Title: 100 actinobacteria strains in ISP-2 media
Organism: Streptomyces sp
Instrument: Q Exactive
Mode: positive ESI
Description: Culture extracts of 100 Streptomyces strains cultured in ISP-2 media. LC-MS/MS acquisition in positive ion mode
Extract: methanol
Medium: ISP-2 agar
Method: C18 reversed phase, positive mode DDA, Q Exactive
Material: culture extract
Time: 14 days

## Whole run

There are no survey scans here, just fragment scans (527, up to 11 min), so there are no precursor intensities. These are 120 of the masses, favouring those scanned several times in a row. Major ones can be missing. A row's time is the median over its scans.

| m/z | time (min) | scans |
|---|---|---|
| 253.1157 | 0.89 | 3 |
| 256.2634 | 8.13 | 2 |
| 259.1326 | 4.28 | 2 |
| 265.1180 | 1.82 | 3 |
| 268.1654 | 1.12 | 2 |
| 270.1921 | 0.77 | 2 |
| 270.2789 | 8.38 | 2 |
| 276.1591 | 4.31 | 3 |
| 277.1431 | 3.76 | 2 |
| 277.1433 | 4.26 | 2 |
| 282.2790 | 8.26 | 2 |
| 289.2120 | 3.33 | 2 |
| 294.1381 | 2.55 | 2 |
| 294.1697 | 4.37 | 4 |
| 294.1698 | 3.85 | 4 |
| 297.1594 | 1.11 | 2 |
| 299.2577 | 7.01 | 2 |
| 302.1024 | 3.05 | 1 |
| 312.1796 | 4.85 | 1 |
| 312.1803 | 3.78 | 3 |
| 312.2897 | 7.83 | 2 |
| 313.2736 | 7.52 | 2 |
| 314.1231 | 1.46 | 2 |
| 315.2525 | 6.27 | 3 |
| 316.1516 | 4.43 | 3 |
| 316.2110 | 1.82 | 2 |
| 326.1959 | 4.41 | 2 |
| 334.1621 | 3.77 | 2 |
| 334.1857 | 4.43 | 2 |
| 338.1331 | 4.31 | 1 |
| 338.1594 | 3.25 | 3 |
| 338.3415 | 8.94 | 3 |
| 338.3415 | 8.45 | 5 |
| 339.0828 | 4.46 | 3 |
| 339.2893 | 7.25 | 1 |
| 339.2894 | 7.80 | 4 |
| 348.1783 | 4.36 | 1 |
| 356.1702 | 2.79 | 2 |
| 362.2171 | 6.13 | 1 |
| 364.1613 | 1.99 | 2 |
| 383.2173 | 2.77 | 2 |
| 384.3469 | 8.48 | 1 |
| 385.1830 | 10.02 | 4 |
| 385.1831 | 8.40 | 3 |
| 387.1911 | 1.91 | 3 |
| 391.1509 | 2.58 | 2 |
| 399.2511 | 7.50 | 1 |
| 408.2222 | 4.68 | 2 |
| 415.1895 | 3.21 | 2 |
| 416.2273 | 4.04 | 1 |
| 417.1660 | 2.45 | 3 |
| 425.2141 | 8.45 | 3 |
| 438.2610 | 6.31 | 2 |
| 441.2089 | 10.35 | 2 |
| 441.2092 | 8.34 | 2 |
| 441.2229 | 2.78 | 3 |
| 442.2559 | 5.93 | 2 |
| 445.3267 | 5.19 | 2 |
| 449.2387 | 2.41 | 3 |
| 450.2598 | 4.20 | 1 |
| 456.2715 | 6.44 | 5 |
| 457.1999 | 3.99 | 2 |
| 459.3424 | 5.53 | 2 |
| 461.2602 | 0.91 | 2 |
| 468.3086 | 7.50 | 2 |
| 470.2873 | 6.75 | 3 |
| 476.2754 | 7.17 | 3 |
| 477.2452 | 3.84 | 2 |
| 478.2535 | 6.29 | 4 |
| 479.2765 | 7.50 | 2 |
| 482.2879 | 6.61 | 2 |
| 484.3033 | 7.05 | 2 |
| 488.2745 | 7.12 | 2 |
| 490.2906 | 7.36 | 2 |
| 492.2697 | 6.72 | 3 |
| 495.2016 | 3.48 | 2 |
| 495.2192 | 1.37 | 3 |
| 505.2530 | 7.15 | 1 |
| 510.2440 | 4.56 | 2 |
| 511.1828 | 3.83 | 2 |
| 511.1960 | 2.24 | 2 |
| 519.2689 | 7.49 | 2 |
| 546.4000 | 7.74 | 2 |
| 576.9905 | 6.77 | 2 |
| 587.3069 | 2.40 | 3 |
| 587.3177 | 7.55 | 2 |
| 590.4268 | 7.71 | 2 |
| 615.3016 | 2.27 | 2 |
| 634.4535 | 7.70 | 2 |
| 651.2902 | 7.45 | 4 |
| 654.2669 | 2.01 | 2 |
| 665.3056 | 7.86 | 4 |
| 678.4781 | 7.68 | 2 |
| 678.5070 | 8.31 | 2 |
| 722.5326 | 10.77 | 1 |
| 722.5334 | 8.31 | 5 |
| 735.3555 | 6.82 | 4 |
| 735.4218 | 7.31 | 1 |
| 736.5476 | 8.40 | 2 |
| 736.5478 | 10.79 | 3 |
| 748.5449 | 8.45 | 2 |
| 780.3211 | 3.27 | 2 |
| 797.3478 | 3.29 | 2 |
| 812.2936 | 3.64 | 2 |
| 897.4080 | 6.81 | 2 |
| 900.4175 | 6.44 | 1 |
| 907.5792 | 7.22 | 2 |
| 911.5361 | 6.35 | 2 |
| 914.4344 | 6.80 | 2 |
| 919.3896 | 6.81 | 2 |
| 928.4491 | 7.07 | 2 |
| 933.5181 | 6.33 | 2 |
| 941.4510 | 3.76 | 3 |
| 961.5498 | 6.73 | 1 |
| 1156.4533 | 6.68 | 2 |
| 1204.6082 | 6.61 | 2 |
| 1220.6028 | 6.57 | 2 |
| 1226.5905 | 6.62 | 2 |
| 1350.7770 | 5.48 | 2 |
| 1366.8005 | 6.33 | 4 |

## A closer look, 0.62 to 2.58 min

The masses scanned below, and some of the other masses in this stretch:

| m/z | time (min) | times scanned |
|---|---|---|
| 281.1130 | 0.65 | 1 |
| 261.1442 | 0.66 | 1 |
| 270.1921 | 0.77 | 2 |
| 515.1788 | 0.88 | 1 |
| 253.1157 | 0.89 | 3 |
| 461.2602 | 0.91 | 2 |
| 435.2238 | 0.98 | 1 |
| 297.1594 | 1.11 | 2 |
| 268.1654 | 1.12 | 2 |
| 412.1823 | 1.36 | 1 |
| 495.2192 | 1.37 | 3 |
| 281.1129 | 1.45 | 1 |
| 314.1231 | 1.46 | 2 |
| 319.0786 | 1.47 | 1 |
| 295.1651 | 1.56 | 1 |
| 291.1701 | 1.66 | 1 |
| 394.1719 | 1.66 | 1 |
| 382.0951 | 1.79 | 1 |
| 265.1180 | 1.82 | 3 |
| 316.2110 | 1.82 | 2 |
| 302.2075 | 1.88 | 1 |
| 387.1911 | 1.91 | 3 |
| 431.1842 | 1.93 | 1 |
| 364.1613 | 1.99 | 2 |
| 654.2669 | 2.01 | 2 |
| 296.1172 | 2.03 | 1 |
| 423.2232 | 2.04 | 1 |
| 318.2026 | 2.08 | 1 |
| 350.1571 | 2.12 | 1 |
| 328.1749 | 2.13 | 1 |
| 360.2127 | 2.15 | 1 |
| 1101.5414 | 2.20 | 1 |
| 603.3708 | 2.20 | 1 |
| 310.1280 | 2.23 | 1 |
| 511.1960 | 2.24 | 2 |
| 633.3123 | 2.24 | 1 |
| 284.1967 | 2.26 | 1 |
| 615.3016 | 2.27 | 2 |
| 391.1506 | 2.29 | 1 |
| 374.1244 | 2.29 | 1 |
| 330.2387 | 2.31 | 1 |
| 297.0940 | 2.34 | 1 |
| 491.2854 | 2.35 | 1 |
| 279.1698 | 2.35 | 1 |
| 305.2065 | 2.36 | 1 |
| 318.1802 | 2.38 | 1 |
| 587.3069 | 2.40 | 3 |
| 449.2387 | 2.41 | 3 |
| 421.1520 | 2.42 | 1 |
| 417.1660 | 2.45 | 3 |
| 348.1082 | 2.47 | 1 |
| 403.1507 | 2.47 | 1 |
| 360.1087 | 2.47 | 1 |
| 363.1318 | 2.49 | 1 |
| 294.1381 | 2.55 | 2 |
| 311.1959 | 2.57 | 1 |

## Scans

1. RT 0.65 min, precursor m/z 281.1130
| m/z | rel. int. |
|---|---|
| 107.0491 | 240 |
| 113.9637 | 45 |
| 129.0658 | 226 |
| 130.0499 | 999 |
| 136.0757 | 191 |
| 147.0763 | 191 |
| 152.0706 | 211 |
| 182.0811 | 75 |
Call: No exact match. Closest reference: Phenylacetylglutamine, NC(=O)CCC(NC(=O)Cc1ccccc1)C(=O)O ([M+H]+ 265.1183), shifted by +15.9949 (+O). So [M+H]+ of C13H16N2O5. The link is tentative.
Peak formulas, by exact mass: 107.0491 = C7H7O+ | 129.0658 = C5H9N2O2+ | 130.0499 = C5H8NO3+ | 136.0757 = C8H10NO+ | 147.0763 = C5H11N2O3+ | 152.0706 = C8H10NO2+

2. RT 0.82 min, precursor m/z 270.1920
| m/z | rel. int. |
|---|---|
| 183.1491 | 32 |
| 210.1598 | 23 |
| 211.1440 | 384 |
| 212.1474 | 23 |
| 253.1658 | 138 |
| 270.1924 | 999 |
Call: Ion C12H24N5O2+, likely [M+H]+ of C12H23N5O2; structure open. Likely class: Carboxylic acids and derivatives.
Peak formulas, by exact mass: 183.1491 = C10H19N2O+ | 210.1598 = C11H20N3O+ | 211.1440 = C11H19N2O2+ | 253.1658 = C12H21N4O2+ | 270.1924 = C12H24N5O2+ precursor
Structure candidates for C12H23N5O2 [M+H]+, most likely first: 0.42 cyclo(L-Leu-Arg), CC(C)CC1NC(=O)C(CCCNC(=N)N)NC1=O | 0.04 CCC(C)C1NC(=O)C(CCCNC(=N)N)NC1=O (in silico) | 0.54 not listed

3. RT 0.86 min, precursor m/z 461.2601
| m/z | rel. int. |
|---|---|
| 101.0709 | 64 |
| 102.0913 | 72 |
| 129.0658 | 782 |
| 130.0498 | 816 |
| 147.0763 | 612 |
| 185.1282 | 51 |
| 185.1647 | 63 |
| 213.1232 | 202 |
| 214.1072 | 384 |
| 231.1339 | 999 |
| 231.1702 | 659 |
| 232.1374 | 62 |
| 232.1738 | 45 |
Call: Composition C20H37N4O8+; not identified further.
Peak formulas, by exact mass: 101.0709 = C4H9N2O+ | 102.0913 = C5H12NO+ | 129.0658 = C5H9N2O2+ | 130.0498 = C5H8NO3+ | 147.0763 = C5H11N2O3+ | 185.1282 = C9H17N2O2+ | 185.1647 = C10H21N2O+ | 213.1232 = C10H17N2O3+ | 214.1072 = C10H16NO4+ | 231.1339 = C10H19N2O4+ | 231.1702 = C11H23N2O3+

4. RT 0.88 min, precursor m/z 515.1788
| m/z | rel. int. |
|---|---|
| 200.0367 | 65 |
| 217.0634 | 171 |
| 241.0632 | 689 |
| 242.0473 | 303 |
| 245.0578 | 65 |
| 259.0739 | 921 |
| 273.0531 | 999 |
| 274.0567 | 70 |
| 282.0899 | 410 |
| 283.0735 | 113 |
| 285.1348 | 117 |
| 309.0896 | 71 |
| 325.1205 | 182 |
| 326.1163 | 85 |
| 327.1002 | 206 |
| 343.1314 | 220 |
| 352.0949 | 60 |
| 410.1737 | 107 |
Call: Tentative formulas, best first: C27H28N2NaO7+, score 0.14. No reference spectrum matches.

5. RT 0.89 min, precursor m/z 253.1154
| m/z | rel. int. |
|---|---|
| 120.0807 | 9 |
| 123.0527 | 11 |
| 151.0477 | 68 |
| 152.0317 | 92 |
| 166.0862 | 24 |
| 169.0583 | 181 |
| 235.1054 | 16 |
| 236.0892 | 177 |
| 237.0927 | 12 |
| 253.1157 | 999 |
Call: Likely valerylglutamine, CCCCC(=O)NC(CCC(N)=O)C(=O)O or a close isomer (C10H18N2O4, [M+Na]+). Likely class: Carboxylic acids and derivatives.
Peak formulas, by exact mass: 120.0807 = C8H10N+ | 123.0527 = C4H8N2NaO+ | 151.0477 = C5H8N2NaO2+ | 152.0317 = C5H7NNaO3+ | 166.0862 = C9H12NO2+ | 169.0583 = C5H10N2NaO3+ | 235.1054 = C10H16N2NaO3+ | 236.0892 = C10H15NNaO4+ | 253.1157 = C10H18N2NaO4+ precursor
Structure candidates for C10H18N2O4 [M+Na]+, most likely first: 0.33 valerylglutamine, CCCCC(=O)NC(CCC(N)=O)C(=O)O | 0.12 isovalerylglutamine, CC(C)CC(=O)NC(CCC(N)=O)C(=O)O | 0.55 not listed

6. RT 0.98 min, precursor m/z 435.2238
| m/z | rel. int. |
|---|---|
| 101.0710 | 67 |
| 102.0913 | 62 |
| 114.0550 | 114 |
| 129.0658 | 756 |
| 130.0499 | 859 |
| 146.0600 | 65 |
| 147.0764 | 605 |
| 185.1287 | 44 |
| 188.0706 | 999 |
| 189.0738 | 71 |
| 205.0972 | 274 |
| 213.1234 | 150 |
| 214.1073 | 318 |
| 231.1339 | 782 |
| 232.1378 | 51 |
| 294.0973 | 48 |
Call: Tentative composition C21H31N4O6+.
Peak formulas, by exact mass: 101.0710 = C4H9N2O+ | 102.0913 = C5H12NO+ | 114.0550 = C5H8NO2+ | 129.0658 = C5H9N2O2+ | 130.0499 = C5H8NO3+ | 146.0600 = C9H8NO+ | 147.0764 = C5H11N2O3+ | 185.1287 = C9H17N2O2+ | 188.0706 = C11H10NO2+ | 205.0972 = C11H13N2O2+ | 213.1234 = C10H17N2O3+ | 214.1073 = C10H16NO4+ | 231.1339 = C10H19N2O4+ | 294.0973 = C14H16NO6+

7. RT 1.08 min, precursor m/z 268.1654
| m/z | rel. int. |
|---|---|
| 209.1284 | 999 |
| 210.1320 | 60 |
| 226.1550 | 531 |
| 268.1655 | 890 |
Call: Ion C13H22N3O3+, likely [M+H]+ of C13H21N3O3; structure open.
Peak formulas, by exact mass: 209.1284 = C11H17N2O2+ | 226.1550 = C11H20N3O2+ | 268.1655 = C13H22N3O3+ precursor
Structure candidates for C13H21N3O3 [M+H]+, most likely first: 0.21 CC(=O)NCCCCC1NC(=O)C2CCCN2C1=O (in silico) | 0.79 not listed

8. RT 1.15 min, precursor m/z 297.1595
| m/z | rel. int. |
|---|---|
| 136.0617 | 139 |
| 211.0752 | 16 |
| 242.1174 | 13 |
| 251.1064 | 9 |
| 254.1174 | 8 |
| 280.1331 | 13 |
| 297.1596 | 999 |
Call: No formula scored well. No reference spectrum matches.

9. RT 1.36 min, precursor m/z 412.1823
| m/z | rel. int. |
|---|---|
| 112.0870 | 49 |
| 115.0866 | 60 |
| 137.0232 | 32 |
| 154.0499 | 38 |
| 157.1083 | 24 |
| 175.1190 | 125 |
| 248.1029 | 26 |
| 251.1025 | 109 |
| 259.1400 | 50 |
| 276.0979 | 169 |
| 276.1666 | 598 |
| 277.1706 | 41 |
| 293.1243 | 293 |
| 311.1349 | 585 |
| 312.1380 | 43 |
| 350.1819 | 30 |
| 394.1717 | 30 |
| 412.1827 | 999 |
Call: Ion C17H26N5O7+, likely [M+H]+ of C17H25N5O7; structure open.
Peak formulas, by exact mass: 112.0870 = C5H10N3+ | 115.0866 = C5H11N2O+ | 137.0232 = C7H5O3+ | 154.0499 = C7H8NO3+ | 157.1083 = C6H13N4O+ | 175.1190 = C6H15N4O2+ | 248.1029 = C12H14N3O3+ | 251.1025 = C12H15N2O4+ | 259.1400 = C10H19N4O4+ | 276.0979 = C13H14N3O4+ | 276.1666 = C10H22N5O4+ | 293.1243 = C13H17N4O4+ | 311.1349 = C13H19N4O5+ | 350.1819 = C16H24N5O4+ | 394.1717 = C17H24N5O6+ | 412.1827 = C17H26N5O7+ precursor
Structure candidates for C17H25N5O7 [M+H]+, most likely first: 0.47 Benarthin, CC(O)C(NC(=O)C(CCCNC(=N)N)NC(=O)c1cccc(O)c1O)C(=O)O | 0.53 not listed

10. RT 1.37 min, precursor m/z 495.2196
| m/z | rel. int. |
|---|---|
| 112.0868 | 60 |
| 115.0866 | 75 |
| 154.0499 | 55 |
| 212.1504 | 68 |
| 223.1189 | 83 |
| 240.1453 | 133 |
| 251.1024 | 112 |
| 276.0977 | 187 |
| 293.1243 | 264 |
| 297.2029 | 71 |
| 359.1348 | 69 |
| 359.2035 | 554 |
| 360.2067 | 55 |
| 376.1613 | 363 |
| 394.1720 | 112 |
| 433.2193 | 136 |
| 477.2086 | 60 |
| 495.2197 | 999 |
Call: Ion C21H31N6O8+, likely [M+H]+ of C21H30N6O8; structure open.
Peak formulas, by exact mass: 112.0868 = C5H10N3+ | 115.0866 = C5H11N2O+ | 154.0499 = C7H8NO3+ | 212.1504 = C9H18N5O+ | 251.1024 = C12H15N2O4+ | 276.0977 = C13H14N3O4+ | 359.1348 = C17H19N4O5+ | 359.2035 = C14H27N6O5+ | 376.1613 = C17H22N5O5+ | 394.1720 = C17H24N5O6+ | 433.2193 = C20H29N6O5+ | 477.2086 = C21H29N6O7+ | 495.2197 = C21H31N6O8+ precursor

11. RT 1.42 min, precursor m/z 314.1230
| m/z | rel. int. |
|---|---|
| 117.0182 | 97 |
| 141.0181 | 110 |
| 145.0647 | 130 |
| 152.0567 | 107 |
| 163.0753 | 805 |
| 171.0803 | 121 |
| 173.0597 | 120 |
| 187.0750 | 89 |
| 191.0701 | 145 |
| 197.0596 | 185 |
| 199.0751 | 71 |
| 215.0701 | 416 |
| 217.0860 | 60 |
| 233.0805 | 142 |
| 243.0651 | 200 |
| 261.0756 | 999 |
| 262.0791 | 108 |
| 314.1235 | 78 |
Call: Composition C14H20NO7+; not identified further.
Peak formulas, by exact mass: 117.0182 = C4H5O4+ | 141.0181 = C6H5O4+ | 145.0647 = C10H9O+ | 163.0753 = C10H11O2+ | 171.0803 = C12H11O+ | 173.0597 = C11H9O2+ | 187.0750 = C12H11O2+ | 191.0701 = C11H11O3+ | 197.0596 = C13H9O2+ | 199.0751 = C13H11O2+ | 215.0701 = C13H11O3+ | 217.0860 = C13H13O3+ | 233.0805 = C13H13O4+ | 243.0651 = C14H11O4+ | 261.0756 = C14H13O5+ | 314.1235 = C14H20NO7+ precursor

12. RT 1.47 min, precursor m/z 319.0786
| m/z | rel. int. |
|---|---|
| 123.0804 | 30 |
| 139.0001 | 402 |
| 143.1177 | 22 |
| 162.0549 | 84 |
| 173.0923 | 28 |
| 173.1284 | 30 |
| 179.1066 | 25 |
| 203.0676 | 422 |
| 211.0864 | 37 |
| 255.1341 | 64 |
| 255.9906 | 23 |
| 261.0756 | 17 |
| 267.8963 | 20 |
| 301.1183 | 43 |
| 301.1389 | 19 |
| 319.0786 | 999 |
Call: Composition C14H16NaO7+; not identified further. This ion alone may not settle the call.
Peak formulas, by exact mass: 139.0001 = C4H4NaO4+ | 179.1066 = C11H15O2+ | 203.0676 = C10H12NaO3+ | 261.0756 = C14H13O5+ | 319.0786 = C14H16NaO7+ precursor

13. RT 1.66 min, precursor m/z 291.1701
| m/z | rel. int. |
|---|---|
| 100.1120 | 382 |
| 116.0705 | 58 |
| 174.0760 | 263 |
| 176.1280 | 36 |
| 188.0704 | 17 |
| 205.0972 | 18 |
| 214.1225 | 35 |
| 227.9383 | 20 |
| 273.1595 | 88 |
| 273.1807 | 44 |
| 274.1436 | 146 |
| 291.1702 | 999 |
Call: Composition C16H23N2O3+; not identified further. Possibly formed in the source.
Peak formulas, by exact mass: 100.1120 = C6H14N+ | 116.0705 = C5H10NO2+ | 176.1280 = C8H18NO3+ | 188.0704 = C11H10NO2+ | 205.0972 = C11H13N2O2+ | 214.1225 = C14H16NO+ | 273.1595 = C16H21N2O2+ | 274.1436 = C16H20NO3+ | 291.1702 = C16H23N2O3+ precursor

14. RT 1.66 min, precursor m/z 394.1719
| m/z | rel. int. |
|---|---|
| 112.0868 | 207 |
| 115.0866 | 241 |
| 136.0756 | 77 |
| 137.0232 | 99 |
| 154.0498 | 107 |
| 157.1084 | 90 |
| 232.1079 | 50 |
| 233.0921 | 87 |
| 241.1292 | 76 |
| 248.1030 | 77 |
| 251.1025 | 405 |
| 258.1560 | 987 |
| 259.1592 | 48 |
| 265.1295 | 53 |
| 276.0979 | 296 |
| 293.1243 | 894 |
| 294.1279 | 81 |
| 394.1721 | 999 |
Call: Ion C17H24N5O6+, likely [M+H]+ of C17H23N5O6; structure open. Likely class: Carboxylic acids and derivatives.
Peak formulas, by exact mass: 112.0868 = C5H10N3+ | 115.0866 = C5H11N2O+ | 136.0756 = C8H10NO+ | 137.0232 = C7H5O3+ | 154.0498 = C7H8NO3+ | 157.1084 = C6H13N4O+ | 232.1079 = C12H14N3O2+ | 233.0921 = C12H13N2O3+ | 241.1292 = C10H17N4O3+ | 248.1030 = C12H14N3O3+ | 251.1025 = C12H15N2O4+ | 258.1560 = C10H20N5O3+ | 265.1295 = C12H17N4O3+ | 276.0979 = C13H14N3O4+ | 293.1243 = C13H17N4O4+ | 394.1721 = C17H24N5O6+ precursor

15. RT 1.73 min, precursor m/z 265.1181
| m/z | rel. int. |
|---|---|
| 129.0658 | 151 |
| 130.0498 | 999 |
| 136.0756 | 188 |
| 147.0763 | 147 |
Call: Level 2: Phenylacetylglutamine | C13H16N2O4 | [M+H]+ | NC(=O)CCC(NC(=O)Cc1ccccc1)C(=O)O.
Peak formulas, by exact mass: 129.0658 = C5H9N2O2+ | 130.0498 = C5H8NO3+ from *C(CCC(N)=O)C(=O)O | 136.0756 = C8H10NO+ from *NC(=O)Cc1ccccc1 | 147.0763 = C5H11N2O3+ from *NC(CCC(N)=O)C(=O)O

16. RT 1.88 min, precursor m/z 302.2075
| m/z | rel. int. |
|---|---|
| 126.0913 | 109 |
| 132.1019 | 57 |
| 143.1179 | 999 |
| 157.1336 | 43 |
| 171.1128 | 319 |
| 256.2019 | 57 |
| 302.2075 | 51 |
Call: Ion C14H28N3O4+, likely [M+H]+ of C14H27N3O4; structure open.
Peak formulas, by exact mass: 126.0913 = C7H12NO+ | 132.1019 = C6H14NO2+ | 143.1179 = C7H15N2O+ | 157.1336 = C8H17N2O+ | 171.1128 = C8H15N2O2+ | 256.2019 = C13H26N3O2+ | 302.2075 = C14H28N3O4+ precursor

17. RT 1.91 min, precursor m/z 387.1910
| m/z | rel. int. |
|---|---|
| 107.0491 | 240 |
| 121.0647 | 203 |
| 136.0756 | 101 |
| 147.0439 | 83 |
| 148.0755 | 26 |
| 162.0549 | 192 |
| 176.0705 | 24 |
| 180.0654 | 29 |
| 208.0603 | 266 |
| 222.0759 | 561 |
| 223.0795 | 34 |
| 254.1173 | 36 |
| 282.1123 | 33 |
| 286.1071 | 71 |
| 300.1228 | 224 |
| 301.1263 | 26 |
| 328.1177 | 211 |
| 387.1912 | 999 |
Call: Ion C21H27N2O5+, likely [M]+ of C21H27N2O5; structure open. Likely class: Carboxylic acids and derivatives.
Peak formulas, by exact mass: 107.0491 = C7H7O+ | 121.0647 = C8H9O+ | 136.0756 = C8H10NO+ | 147.0439 = C9H7O2+ | 148.0755 = C9H10NO+ | 162.0549 = C9H8NO2+ | 176.0705 = C10H10NO2+ | 180.0654 = C9H10NO3+ | 208.0603 = C10H10NO4+ | 222.0759 = C11H12NO4+ | 254.1173 = C16H16NO2+ | 282.1123 = C17H16NO3+ | 286.1071 = C16H16NO4+ | 300.1228 = C17H18NO4+ | 328.1177 = C18H18NO5+ | 387.1912 = C21H27N2O5+ precursor
Structure candidates for C21H27N2O5 [M]+, most likely first: 0.22 C[N+](C)(C)C(Cc1ccc(O)cc1)C(=O)NC(Cc1ccc(O)cc1)C(=O)O (in silico) | 0.78 not listed

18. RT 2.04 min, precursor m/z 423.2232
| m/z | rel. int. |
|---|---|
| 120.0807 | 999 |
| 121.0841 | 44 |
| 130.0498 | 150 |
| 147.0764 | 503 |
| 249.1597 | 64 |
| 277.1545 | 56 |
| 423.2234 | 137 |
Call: Ion C20H31N4O6+, likely [M+H]+ of C20H30N4O6; structure open.
Peak formulas, by exact mass: 120.0807 = C8H10N+ | 130.0498 = C5H8NO3+ | 147.0764 = C5H11N2O3+ | 249.1597 = C14H21N2O2+ | 277.1545 = C15H21N2O3+ | 423.2234 = C20H31N4O6+ precursor

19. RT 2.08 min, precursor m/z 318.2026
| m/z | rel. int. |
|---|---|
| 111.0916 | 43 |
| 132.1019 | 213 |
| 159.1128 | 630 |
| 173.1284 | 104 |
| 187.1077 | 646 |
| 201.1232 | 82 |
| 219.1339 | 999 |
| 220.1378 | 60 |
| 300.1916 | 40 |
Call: Ion C14H28N3O5+, likely [M+H]+ of C14H27N3O5; structure open.
Peak formulas, by exact mass: 111.0916 = C6H11N2+ | 132.1019 = C6H14NO2+ | 159.1128 = C7H15N2O2+ | 173.1284 = C8H17N2O2+ | 187.1077 = C8H15N2O3+ | 201.1232 = C9H17N2O3+ | 219.1339 = C9H19N2O4+ | 300.1916 = C14H26N3O4+

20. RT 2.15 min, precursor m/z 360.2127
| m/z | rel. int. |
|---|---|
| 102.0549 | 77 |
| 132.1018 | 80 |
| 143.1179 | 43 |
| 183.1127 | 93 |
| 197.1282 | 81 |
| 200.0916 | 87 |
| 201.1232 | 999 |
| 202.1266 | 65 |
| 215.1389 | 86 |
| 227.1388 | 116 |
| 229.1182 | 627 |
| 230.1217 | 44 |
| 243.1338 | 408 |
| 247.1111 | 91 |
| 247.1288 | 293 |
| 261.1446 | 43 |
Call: Ion C16H30N3O6+, likely [M+H]+ of C16H29N3O6; structure open.
Peak formulas, by exact mass: 102.0549 = C4H8NO2+ | 132.1018 = C6H14NO2+ | 143.1179 = C7H15N2O+ | 183.1127 = C9H15N2O2+ | 197.1282 = C10H17N2O2+ | 200.0916 = C9H14NO4+ | 201.1232 = C9H17N2O3+ | 215.1389 = C10H19N2O3+ | 227.1388 = C11H19N2O3+ | 229.1182 = C10H17N2O4+ | 243.1338 = C11H19N2O4+ | 247.1288 = C10H19N2O5+ | 261.1446 = C11H21N2O5+

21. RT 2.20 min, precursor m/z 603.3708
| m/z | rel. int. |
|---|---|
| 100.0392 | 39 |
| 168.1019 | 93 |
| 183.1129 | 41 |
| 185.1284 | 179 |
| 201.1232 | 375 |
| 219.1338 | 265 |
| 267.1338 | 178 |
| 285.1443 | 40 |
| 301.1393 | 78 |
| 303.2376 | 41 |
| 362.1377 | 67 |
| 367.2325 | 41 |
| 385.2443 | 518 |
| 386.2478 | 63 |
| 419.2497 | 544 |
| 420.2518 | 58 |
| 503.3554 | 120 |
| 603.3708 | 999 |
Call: Ion C27H51N6O9+, likely [M+H]+ of C27H50N6O9; structure open.
Peak formulas, by exact mass: 100.0392 = C4H6NO2+ | 168.1019 = C9H14NO2+ | 183.1129 = C9H15N2O2+ | 185.1284 = C9H17N2O2+ | 201.1232 = C9H17N2O3+ | 219.1338 = C9H19N2O4+ | 303.2376 = C14H31N4O3+ | 419.2497 = C18H35N4O7+ | 503.3554 = C23H47N6O6+ | 603.3708 = C27H51N6O9+ precursor
Structure candidates for C27H50N6O9 [M+H]+, most likely first: 0.12 NCCCCCNC(=O)CCC(=O)N(O)CCCCCNC(=O)CCC(=O)N(O)CCCCCNC(=O)CCC(=O)O (in silico) | 0.88 not listed

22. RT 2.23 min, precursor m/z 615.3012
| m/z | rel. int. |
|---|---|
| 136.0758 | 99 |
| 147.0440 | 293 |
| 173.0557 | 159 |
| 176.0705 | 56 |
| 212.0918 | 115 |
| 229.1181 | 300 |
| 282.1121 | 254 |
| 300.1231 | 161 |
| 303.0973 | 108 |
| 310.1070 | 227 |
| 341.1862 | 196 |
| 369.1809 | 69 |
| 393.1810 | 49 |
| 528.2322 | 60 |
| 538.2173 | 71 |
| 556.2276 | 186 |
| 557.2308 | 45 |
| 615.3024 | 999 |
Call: Tentative composition C31H43N4O9+.
Peak formulas, by exact mass: 136.0758 = C8H10NO+ | 147.0440 = C9H7O2+ | 173.0557 = C6H9N2O4+ | 176.0705 = C10H10NO2+ | 212.0918 = C10H14NO4+ | 229.1181 = C10H17N2O4+ | 282.1121 = C17H16NO3+ | 300.1231 = C17H18NO4+ | 303.0973 = C15H15N2O5+ | 310.1070 = C18H16NO4+ | 341.1862 = C20H25N2O3+ | 369.1809 = C21H25N2O4+ | 393.1810 = C23H25N2O4+ | 528.2322 = C27H34N3O8+ | 538.2173 = C28H32N3O8+ | 556.2276 = C28H34N3O9+ | 615.3024 = C31H43N4O9+ precursor

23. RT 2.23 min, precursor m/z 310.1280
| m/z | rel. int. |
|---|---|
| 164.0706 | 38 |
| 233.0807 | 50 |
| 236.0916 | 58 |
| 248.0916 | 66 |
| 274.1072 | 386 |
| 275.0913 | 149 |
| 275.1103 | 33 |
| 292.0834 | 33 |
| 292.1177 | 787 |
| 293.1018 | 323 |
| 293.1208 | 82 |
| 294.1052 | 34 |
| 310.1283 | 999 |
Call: Ion C15H20NO6+, likely [M+H]+ of C15H19NO6; structure open.
Peak formulas, by exact mass: 164.0706 = C9H10NO2+ | 233.0807 = C13H13O4+ | 236.0916 = C12H14NO4+ | 248.0916 = C13H14NO4+ | 274.1072 = C15H16NO4+ | 275.0913 = C15H15O5+ | 292.1177 = C15H18NO5+ | 293.1018 = C15H17O6+ | 310.1283 = C15H20NO6+ precursor

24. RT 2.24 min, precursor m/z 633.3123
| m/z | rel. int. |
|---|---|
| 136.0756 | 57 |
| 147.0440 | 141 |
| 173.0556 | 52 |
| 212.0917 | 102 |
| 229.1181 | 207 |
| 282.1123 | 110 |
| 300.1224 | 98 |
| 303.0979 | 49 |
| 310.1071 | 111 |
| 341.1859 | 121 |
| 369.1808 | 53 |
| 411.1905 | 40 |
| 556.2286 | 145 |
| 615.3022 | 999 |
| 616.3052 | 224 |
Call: Tentative composition C31H45N4O10+.
Peak formulas, by exact mass: 136.0756 = C8H10NO+ | 147.0440 = C9H7O2+ | 173.0556 = C6H9N2O4+ | 212.0917 = C10H14NO4+ | 229.1181 = C10H17N2O4+ | 282.1123 = C17H16NO3+ | 300.1224 = C17H18NO4+ | 303.0979 = C15H15N2O5+ | 310.1071 = C18H16NO4+ | 341.1859 = C20H25N2O3+ | 369.1808 = C21H25N2O4+ | 411.1905 = C23H27N2O5+ | 556.2286 = C28H34N3O9+ | 615.3022 = C31H43N4O9+

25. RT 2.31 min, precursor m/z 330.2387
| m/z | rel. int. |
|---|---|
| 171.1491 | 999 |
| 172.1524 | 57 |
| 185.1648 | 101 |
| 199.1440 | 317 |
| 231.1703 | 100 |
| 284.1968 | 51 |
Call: Ion C16H32N3O4+, likely [M+H]+ of C16H31N3O4; structure open.
Peak formulas, by exact mass: 171.1491 = C9H19N2O+ | 185.1648 = C10H21N2O+ | 199.1440 = C10H19N2O2+ | 231.1703 = C11H23N2O3+ | 284.1968 = C14H26N3O3+
Structure candidates for C16H31N3O4 [M+H]+, most likely first: 0.25 Val-Val-Ile, CCC(C)C(NC(=O)C(NC(=O)C(N)C(C)C)C(C)C)C(=O)O | 0.16 Val-Val-Leu, CC(C)CC(NC(=O)C(NC(=O)C(N)C(C)C)C(C)C)C(=O)O | 0.59 not listed

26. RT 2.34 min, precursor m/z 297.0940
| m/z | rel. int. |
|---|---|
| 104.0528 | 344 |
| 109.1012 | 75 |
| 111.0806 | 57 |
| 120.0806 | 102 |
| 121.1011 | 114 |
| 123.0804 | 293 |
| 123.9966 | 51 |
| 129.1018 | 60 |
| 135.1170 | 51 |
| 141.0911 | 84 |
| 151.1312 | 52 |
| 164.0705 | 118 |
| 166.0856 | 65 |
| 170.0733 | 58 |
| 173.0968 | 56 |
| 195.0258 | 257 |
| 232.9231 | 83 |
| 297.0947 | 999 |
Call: Low-mass fragments fit 141.0911 C8H13O2+, 120.0806 C8H10N+, 111.0806 C7H11O+, 109.1012 C8H13+. Commonly read as 120.0806 (phenylalanine immonium), though other structures fit. No formula scored well. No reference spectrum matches.

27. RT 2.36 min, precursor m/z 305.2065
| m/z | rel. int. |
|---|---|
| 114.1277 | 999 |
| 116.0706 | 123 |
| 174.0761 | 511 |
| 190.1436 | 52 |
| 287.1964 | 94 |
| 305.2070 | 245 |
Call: Ion C14H29N2O5+, likely [M+H]+ of C14H28N2O5; structure open.
Peak formulas, by exact mass: 114.1277 = C7H16N+ | 116.0706 = C5H10NO2+ | 174.0761 = C7H12NO4+ | 190.1436 = C9H20NO3+ | 287.1964 = C14H27N2O4+ | 305.2070 = C14H29N2O5+ precursor

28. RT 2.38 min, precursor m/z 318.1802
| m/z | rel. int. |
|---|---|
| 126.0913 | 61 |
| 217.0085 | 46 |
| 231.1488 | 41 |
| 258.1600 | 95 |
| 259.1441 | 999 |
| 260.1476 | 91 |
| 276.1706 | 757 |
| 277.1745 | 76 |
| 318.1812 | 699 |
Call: Ion C17H24N3O3+, likely [M+H]+ of C17H23N3O3; structure open.
Peak formulas, by exact mass: 126.0913 = C7H12NO+ | 231.1488 = C14H19N2O+ | 258.1600 = C15H20N3O+ | 259.1441 = C15H19N2O2+ | 276.1706 = C15H22N3O2+ | 318.1812 = C17H24N3O3+ precursor
Structure candidates for C17H23N3O3 [M+H]+, most likely first: 0.17 CC(=O)NCCCCC1NC(=O)C(Cc2ccccc2)NC1=O (in silico) | 0.83 not listed

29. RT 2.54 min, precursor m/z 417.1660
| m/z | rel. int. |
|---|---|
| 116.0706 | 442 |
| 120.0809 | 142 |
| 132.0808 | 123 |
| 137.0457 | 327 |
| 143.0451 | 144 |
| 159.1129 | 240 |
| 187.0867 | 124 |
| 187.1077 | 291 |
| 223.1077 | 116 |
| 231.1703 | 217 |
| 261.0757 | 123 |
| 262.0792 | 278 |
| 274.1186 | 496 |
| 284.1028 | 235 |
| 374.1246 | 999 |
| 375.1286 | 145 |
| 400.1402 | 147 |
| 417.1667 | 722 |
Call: Tentative composition C22H21N6O3+.
Peak formulas, by exact mass: 116.0706 = C5H10NO2+ | 120.0809 = C8H10N+ | 132.0808 = C9H10N+ | 137.0457 = C5H5N4O+ | 143.0451 = C5H7N2O3+ | 187.0867 = C11H11N2O+ | 223.1077 = C11H15N2O3+ | 261.0757 = C15H9N4O+ | 274.1186 = C14H16N3O3+ | 284.1028 = C15H14N3O3+ | 374.1246 = C20H16N5O3+ | 400.1402 = C22H18N5O3+ | 417.1667 = C22H21N6O3+ precursor

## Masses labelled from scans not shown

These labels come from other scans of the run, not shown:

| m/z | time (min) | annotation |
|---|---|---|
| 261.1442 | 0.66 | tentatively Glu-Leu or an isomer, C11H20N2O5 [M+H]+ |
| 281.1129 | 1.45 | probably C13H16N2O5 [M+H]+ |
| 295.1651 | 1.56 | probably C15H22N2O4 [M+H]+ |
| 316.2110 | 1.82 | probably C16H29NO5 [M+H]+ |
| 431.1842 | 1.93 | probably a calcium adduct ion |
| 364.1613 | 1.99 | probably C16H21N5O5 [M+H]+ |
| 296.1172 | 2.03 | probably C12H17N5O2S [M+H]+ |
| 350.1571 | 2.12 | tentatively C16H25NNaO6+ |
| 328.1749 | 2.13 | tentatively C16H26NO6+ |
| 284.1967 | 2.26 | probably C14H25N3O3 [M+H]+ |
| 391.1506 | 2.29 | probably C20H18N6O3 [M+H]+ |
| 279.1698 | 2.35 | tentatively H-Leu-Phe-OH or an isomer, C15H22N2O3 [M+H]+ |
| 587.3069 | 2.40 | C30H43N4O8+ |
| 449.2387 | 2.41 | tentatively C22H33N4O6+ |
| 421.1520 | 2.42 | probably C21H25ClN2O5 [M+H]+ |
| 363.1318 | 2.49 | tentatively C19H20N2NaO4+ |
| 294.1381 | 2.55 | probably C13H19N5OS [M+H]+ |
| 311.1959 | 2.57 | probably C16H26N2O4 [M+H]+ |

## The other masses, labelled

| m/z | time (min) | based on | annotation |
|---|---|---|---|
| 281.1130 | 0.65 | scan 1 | probably C13H16N2O5 [M+H]+ |
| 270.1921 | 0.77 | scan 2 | probably C12H23N5O2 [M+H]+ |
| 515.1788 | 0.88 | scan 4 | unassigned |
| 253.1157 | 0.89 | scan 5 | likely valerylglutamine or an isomer, C10H18N2O4 [M+Na]+ |
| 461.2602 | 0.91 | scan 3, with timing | probably [2M+H]+ of the molecule that gives 253.1157 (likely valerylglutamine or an isomer) |
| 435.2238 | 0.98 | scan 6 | tentatively C21H31N4O6+ |
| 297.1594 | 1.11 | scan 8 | unassigned |
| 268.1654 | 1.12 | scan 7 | probably C13H21N3O3 [M+H]+ |
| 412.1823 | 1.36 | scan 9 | probably C17H25N5O7 [M+H]+ |
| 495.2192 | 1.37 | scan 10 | probably C21H30N6O8 [M+H]+ |
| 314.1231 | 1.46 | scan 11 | C14H20NO7+ |
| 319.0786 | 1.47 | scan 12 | probably C14H16NaO7+ |
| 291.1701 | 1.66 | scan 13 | C16H23N2O3+ |
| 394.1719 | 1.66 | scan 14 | probably C17H23N5O6 [M+H]+ |
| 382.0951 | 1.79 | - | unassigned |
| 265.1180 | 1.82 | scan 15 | putatively Phenylacetylglutamine, C13H16N2O4 [M+H]+ |
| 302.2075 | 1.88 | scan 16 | probably C14H27N3O4 [M+H]+ |
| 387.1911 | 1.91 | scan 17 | probably C21H27N2O5 [M]+ |
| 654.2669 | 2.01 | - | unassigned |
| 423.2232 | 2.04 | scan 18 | probably C20H30N4O6 [M+H]+ |
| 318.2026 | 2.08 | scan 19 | probably C14H27N3O5 [M+H]+ |
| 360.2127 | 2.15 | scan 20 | probably C16H29N3O6 [M+H]+ |
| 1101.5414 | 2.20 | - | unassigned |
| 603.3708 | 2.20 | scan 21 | probably C27H50N6O9 [M+H]+ |
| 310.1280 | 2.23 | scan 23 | probably C15H19NO6 [M+H]+ |
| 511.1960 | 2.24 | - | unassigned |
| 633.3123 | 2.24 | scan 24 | tentatively C31H45N4O10+ |
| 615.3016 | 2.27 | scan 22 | tentatively C31H43N4O9+ |
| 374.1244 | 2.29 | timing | probably [M+H-NH3]+ of the molecule that gives 391.1506 (C20H18N6O3) |
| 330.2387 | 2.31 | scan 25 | probably C16H31N3O4 [M+H]+ |
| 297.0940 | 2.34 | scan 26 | unassigned |
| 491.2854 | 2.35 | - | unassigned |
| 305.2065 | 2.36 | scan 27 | probably C14H28N2O5 [M+H]+ |
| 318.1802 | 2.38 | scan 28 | probably C17H23N3O3 [M+H]+ |
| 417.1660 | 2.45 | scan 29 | tentatively C22H21N6O3+ |
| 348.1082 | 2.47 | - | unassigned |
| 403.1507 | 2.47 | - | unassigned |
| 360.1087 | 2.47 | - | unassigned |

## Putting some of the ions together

- At 0.89 min, 2 masses probably come from one molecule, likely valerylglutamine or an isomer (C10H18N2O4): 253.1157 [M+Na]+ and 461.2602 [2M+H]+.
- At 2.29 min, 2 masses probably come from one molecule, C20H18N6O3: 391.1506 [M+H]+ and 374.1244 [M+H-NH3]+.